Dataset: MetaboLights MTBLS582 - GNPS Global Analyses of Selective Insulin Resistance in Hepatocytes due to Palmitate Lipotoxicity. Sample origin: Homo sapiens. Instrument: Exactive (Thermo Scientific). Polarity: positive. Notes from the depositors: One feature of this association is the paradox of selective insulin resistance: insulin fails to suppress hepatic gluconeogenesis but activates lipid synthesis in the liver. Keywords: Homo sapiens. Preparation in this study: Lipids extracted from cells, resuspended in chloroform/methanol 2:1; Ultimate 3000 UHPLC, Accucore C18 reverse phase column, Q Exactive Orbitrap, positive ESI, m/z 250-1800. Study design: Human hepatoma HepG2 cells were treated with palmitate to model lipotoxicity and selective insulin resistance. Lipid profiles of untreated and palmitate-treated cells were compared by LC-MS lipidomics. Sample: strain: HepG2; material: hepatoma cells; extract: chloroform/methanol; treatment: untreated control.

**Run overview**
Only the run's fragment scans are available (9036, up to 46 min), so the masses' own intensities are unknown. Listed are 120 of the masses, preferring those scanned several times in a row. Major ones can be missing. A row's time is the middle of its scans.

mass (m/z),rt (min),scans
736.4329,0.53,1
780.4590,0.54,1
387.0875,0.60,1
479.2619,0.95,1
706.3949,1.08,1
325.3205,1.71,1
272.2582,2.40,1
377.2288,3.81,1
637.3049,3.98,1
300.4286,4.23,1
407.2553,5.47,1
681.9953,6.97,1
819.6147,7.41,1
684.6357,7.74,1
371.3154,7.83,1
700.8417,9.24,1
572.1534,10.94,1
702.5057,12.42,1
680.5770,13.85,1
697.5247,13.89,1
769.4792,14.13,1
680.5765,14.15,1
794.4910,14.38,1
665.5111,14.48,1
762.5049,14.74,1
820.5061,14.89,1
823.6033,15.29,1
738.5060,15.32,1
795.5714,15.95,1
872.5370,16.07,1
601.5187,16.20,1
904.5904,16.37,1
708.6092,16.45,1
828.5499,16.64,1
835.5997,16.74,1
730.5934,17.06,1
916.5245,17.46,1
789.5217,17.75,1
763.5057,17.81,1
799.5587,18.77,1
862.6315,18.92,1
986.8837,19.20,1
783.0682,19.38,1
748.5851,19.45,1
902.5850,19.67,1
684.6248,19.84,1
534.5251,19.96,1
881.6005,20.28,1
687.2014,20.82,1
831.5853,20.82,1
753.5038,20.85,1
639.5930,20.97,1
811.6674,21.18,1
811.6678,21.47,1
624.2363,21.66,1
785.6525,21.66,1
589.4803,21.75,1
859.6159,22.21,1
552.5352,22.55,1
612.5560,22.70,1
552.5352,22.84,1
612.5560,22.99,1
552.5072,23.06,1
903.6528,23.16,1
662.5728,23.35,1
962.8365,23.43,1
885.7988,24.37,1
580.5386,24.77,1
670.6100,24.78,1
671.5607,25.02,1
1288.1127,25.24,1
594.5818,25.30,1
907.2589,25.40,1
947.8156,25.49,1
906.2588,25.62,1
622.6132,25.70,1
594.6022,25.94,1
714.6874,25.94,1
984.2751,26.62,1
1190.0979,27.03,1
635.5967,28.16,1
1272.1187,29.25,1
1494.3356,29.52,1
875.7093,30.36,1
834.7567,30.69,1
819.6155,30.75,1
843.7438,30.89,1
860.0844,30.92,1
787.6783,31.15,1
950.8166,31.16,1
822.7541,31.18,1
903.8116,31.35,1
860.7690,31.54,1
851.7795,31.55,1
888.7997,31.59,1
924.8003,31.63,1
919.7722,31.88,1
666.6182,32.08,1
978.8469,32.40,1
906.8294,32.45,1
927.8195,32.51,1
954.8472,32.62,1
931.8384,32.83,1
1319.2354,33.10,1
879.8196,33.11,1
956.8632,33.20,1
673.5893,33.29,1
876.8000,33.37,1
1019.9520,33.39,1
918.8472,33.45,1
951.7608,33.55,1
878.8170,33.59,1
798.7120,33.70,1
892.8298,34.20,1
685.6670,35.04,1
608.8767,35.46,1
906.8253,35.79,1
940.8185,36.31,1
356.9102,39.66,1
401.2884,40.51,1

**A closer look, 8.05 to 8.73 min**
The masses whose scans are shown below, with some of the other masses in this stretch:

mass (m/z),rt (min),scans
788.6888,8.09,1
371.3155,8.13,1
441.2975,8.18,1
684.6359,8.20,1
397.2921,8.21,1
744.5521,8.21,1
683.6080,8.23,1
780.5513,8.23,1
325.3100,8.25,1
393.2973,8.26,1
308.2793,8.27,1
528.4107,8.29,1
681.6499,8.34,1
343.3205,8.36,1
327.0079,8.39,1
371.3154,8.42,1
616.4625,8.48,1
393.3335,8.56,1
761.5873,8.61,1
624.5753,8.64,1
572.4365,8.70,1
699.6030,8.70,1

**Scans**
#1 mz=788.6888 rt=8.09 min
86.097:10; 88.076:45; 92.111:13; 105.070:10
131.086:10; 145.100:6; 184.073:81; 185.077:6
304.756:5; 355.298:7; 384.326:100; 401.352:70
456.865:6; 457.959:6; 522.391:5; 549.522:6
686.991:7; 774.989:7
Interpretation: Low-mass fragments fit 131.086 C10H11+, 105.070 C8H9+, 88.076 C4H10NO+, 86.097 C5H12N+.

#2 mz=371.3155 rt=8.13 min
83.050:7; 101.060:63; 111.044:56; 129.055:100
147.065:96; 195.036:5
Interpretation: [M+H]+ of C22H42O4; best candidate, uncertain: Di(2-ethylhexyl) adipate, CCCCC(CC)COC(=O)CCCCC(=O)OCC(CC)CCCC.
Annotated peaks: 83.050 C5H7O+ | 101.060 C5H9O2+ | 111.044 C6H7O2+ | 129.055 C6H9O3+ | 147.065 C6H11O4+
Chance of each structure for C22H42O4 [M+H]+: Di(2-ethylhexyl) adipate, CCCCC(CC)COC(=O)CCCCC(=O)OCC(CC)CCCC, p=0.53 | bis(2,2,4-trimethylpentyl) hexanedioate, CC(C)CC(C)(C)COC(=O)CCCCC(=O)OCC(C)(C)CC(C)C, p=0.05 | Dioctyl adipate, CCCCCCCCOC(=O)CCCCC(=O)OCCCCCCCC, p=0.04 | not listed, p=0.38

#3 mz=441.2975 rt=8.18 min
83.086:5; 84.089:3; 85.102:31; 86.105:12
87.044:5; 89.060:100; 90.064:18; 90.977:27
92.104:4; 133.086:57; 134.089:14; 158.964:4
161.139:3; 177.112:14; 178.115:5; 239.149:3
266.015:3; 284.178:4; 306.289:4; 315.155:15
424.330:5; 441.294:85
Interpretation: Low-mass fragments fit 89.060 C4H9O2+, 85.102 C6H13+.

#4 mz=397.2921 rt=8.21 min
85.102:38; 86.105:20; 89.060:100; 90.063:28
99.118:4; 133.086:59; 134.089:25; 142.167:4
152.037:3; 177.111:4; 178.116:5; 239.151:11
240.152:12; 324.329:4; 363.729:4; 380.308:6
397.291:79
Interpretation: Low-mass fragments fit 133.086 C6H13O3+, 89.060 C4H9O2+, 85.102 C6H13+.

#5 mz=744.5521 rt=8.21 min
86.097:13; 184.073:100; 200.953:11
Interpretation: Ion formula probably C41H79NO8P+. Class: Glycerophospholipids.
Annotated peaks: 86.097 C5H12N+ | 184.073 C5H15NO4P+

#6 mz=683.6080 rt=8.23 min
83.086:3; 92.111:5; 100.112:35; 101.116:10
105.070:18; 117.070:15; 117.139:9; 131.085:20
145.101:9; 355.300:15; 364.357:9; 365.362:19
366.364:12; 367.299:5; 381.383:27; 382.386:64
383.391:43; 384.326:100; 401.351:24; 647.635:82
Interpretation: Losses from the precursor: HCl to 647.635. Low-mass fragments fit 145.101 C11H13+, 117.139 C6H17N2+, 117.070 C9H9+, 105.070 C8H9+, 100.112 C6H14N+.

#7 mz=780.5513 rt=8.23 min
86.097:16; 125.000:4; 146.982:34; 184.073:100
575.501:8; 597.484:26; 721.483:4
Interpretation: Composition C42H80NNaO8P+; not identified further. Class: Glycerophospholipids.
Annotated peaks: 86.097 C5H12N+ | 146.982 C2H5NaO4P+ | 575.501 C35H68NaO4+

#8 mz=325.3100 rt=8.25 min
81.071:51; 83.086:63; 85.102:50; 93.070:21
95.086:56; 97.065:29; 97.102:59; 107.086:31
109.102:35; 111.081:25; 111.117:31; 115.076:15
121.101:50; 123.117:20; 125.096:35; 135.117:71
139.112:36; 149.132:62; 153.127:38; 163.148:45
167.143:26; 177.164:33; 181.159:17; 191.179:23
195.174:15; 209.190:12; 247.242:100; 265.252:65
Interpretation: Composition C21H41O2+; not identified further. Class: Fatty Acyls.
Annotated peaks: 81.071 C6H9+ | 83.086 C6H11+ | 85.102 C6H13+ | 93.070 C7H9+ | 95.086 C7H11+ | 97.065 C6H9O+ | 97.102 C7H13+ | 107.086 C8H11+ | 109.102 C8H13+ | 111.081 C7H11O+ | 111.117 C8H15+ | 115.076 C6H11O2+ | 121.101 C9H13+ | 123.117 C9H15+ | 125.096 C8H13O+ | 135.117 C10H15+ | 139.112 C9H15O+ | 149.132 C11H17+ | 153.127 C10H17O+ | 163.148 C12H19+ | 167.143 C11H19O+ | 177.164 C13H21+ | 181.159 C12H21O+ | 195.174 C13H23O+ | 209.190 C14H25O+

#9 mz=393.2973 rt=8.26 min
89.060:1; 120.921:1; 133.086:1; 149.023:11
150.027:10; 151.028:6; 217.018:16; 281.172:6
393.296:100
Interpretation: Low-mass fragments fit 133.086 C6H13O3+, 89.060 C4H9O2+.

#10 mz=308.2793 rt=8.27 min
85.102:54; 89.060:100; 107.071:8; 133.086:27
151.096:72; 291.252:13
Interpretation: Tentatively 2-[2-(2-decoxyethoxy)ethoxy]ethanol, CCCCCCCCCCOCCOCCOCCO or a related isomer (C16H34O4, [M+NH4]+).
Annotated peaks: 85.102 C6H13+ | 107.071 C4H11O3+ | 151.096 C6H15O4+
Chance of each structure for C16H34O4 [M+NH4]+: 2-[2-(2-decoxyethoxy)ethoxy]ethanol, CCCCCCCCCCOCCOCCOCCO, p=0.44 | 2-[2-[2-(8-methylnonoxy)ethoxy]ethoxy]ethanol, CC(C)CCCCCCCOCCOCCOCCO, p=0.11 | not listed, p=0.45

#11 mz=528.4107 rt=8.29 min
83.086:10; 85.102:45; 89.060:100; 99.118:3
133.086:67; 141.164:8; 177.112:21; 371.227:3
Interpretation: Tentatively CCCCCCCCCCOCCOCCOCCOCCOCCOCCOCCOCCO or a related isomer (C26H54O9, [M+NH4]+). Class: Organooxygen compounds.
Annotated peaks: 83.086 C6H11+ | 85.102 C6H13+ | 89.060 C4H9O2+ | 133.086 C6H13O3+ | 141.164 C10H21+ | 177.112 C8H17O4+
Chance of each structure for C26H54O9 [M+NH4]+: CCCCCCCCCCOCCOCCOCCOCCOCCOCCOCCOCCO, p=0.47 | CC(C)CCCCCCCOCCOCCOCCOCCOCCOCCOCCOCCO, p=0.08 | CCCCCC(CCC)COCCOCCOCCOCCOCCOCCOCCOCCO, p=0.04 | not listed, p=0.41

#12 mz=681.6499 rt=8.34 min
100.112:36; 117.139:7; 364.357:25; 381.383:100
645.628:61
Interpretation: Composition C42H85N2O4+; not identified further.

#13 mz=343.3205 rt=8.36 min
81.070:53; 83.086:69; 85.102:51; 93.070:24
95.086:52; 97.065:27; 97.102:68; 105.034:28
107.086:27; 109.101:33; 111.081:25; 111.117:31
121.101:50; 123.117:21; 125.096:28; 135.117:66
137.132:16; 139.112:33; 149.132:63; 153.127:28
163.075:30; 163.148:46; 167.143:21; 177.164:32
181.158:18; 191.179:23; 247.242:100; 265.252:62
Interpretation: C21H43O3+; most likely C21H42O3 as [M+H]+. No structure assigned.
Annotated peaks: 81.070 C6H9+ | 83.086 C6H11+ | 85.102 C6H13+ | 93.070 C7H9+ | 95.086 C7H11+ | 97.065 C6H9O+ | 97.102 C7H13+ | 107.086 C8H11+ | 109.101 C8H13+ | 111.081 C7H11O+ | 111.117 C8H15+ | 121.101 C9H13+ | 123.117 C9H15+ | 125.096 C8H13O+ | 135.117 C10H15+ | 137.132 C10H17+ | 139.112 C9H15O+ | 149.132 C11H17+ | 163.148 C12H19+ | 167.143 C11H19O+ | 177.164 C13H21+

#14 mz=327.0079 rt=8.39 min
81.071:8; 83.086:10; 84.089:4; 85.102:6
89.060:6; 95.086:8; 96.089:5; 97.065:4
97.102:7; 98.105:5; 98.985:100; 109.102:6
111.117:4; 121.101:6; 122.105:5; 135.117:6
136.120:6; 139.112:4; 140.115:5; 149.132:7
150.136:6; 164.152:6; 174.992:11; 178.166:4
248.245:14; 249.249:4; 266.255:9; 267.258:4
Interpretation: Ion formula probably C9H19Cl3O4P+.

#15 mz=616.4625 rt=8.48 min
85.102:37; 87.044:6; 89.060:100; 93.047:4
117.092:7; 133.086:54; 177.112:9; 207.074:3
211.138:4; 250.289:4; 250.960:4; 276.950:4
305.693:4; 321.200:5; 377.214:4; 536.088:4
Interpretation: Tentatively CCCCCCCCCCOCCOCCOCCOCCOCCOCCOCCOCCOCCOCCO or a related isomer (C30H62O11, [M+NH4]+). Class: Organooxygen compounds.
Annotated peaks: 85.102 C6H13+ | 87.044 C4H7O2+ | 89.060 C4H9O2+ | 117.092 C6H13O2+ | 133.086 C6H13O3+ | 177.112 C8H17O4+
Chance of each structure for C30H62O11 [M+NH4]+: CCCCCCCCCCOCCOCCOCCOCCOCCOCCOCCOCCOCCOCCO, p=0.36 | not listed, p=0.64

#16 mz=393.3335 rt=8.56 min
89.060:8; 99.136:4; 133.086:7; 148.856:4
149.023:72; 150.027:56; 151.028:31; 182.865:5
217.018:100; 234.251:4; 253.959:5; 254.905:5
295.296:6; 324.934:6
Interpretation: Low-mass fragments fit 133.086 C6H13O3+, 89.060 C4H9O2+.

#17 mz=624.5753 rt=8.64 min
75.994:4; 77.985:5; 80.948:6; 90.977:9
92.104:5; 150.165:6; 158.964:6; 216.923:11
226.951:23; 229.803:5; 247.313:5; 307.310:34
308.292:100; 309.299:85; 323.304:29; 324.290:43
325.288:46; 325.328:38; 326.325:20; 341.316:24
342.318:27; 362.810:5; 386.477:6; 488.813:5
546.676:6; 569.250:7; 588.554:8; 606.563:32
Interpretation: Ion formula probably C38H75N2O4+. What was isolated is the M+1 isotope of that ion.

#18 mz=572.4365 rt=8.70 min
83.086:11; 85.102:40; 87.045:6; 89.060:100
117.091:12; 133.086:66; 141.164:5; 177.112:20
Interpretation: Tentatively CCCCCCCCCCOCCOCCOCCOCCOCCOCCOCCOCCOCCO or a related isomer (C28H58O10, [M+NH4]+).
Annotated peaks: 83.086 C6H11+ | 85.102 C6H13+ | 87.045 C4H7O2+ | 89.060 C4H9O2+ | 117.091 C6H13O2+ | 133.086 C6H13O3+ | 141.164 C10H21+
Chance of each structure for C28H58O10 [M+NH4]+: CCCCCCCCCCOCCOCCOCCOCCOCCOCCOCCOCCOCCO, p=0.32 | CC(C)CCCCCCCOCCOCCOCCOCCOCCOCCOCCOCCOCCO, p=0.04 | not listed, p=0.64

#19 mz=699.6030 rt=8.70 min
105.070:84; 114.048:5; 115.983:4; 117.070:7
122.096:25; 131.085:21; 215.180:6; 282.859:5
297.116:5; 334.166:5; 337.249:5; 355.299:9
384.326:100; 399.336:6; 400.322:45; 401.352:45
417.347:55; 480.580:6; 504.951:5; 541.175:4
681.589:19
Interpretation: Ion formula probably C44H79N2O4+.
Annotated peaks: 105.070 C8H9+ | 117.070 C9H9+ | 122.096 C8H12N+ | 131.085 C10H11+ | 215.180 C16H23+ | 337.249 C19H33N2O3+ | 400.322 C26H42NO2+
Chance of each structure for C44H78N2O4 [M+H]+: CCCCCCC(O)CC=CCCCCCCCC(=O)NCc1cccc(CNC(=O)CCCCCCCCCCC(O)CCCCCC)c1 (in silico), p=0.15 | not listed, p=0.85

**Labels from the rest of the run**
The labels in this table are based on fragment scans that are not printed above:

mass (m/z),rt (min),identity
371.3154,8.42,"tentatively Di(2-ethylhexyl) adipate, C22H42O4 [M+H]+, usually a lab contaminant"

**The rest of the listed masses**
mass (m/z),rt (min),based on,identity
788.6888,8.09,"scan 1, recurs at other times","unknown (perhaps background, or a peak's tail)"
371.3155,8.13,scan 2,"tentatively Di(2-ethylhexyl) adipate, C22H42O4 [M+H]+, usually a lab contaminant"
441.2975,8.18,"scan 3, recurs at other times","unknown (perhaps background, or a peak's tail)"
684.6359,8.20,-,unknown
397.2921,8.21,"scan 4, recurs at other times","unknown (perhaps background, or a peak's tail)"
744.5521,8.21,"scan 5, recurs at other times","tentatively C41H79NO8P+ (perhaps background, or a peak's tail)"
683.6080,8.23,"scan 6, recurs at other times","unknown (perhaps background, or a peak's tail)"
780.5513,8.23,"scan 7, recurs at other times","C42H80NNaO8P+ (perhaps background, or a peak's tail)"
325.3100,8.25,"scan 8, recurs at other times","C21H41O2+ (perhaps background, or a peak's tail)"
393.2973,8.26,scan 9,unknown
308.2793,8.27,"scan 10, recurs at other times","tentatively 2-[2-(2-decoxyethoxy)ethoxy]ethanol or an isomer, C16H34O4 [M+NH4]+, usually a lab contaminant (perhaps background, or a peak's tail)"
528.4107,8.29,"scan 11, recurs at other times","tentatively CCCCCCCCCCOCCOCCOCCOCCOCCOCCOCCOCCO or an isomer, C26H54O9 [M+NH4]+, usually a lab contaminant (perhaps background, or a peak's tail)"
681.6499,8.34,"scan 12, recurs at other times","probably C42H85N2O4+ (perhaps background, or a peak's tail)"
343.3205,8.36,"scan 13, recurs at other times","probably C21H42O3 [M+H]+ (perhaps background, or a peak's tail)"
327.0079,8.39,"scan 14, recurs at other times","tentatively C9H19Cl3O4P+ (perhaps background, or a peak's tail)"
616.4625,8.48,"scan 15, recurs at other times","tentatively CCCCCCCCCCOCCOCCOCCOCCOCCOCCOCCOCCOCCOCCO or an isomer, C30H62O11 [M+NH4]+, usually a lab contaminant (perhaps background, or a peak's tail)"
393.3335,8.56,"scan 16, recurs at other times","unknown (perhaps background, or a peak's tail)"
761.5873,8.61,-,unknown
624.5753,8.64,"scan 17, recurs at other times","perhaps an isotope peak of C38H75N2O4+ (perhaps background, or a peak's tail)"
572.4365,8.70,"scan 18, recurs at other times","tentatively CCCCCCCCCCOCCOCCOCCOCCOCCOCCOCCOCCOCCO or an isomer, C28H58O10 [M+NH4]+, usually a lab contaminant (perhaps background, or a peak's tail)"
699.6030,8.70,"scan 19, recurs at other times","tentatively C44H79N2O4+ (perhaps background, or a peak's tail)"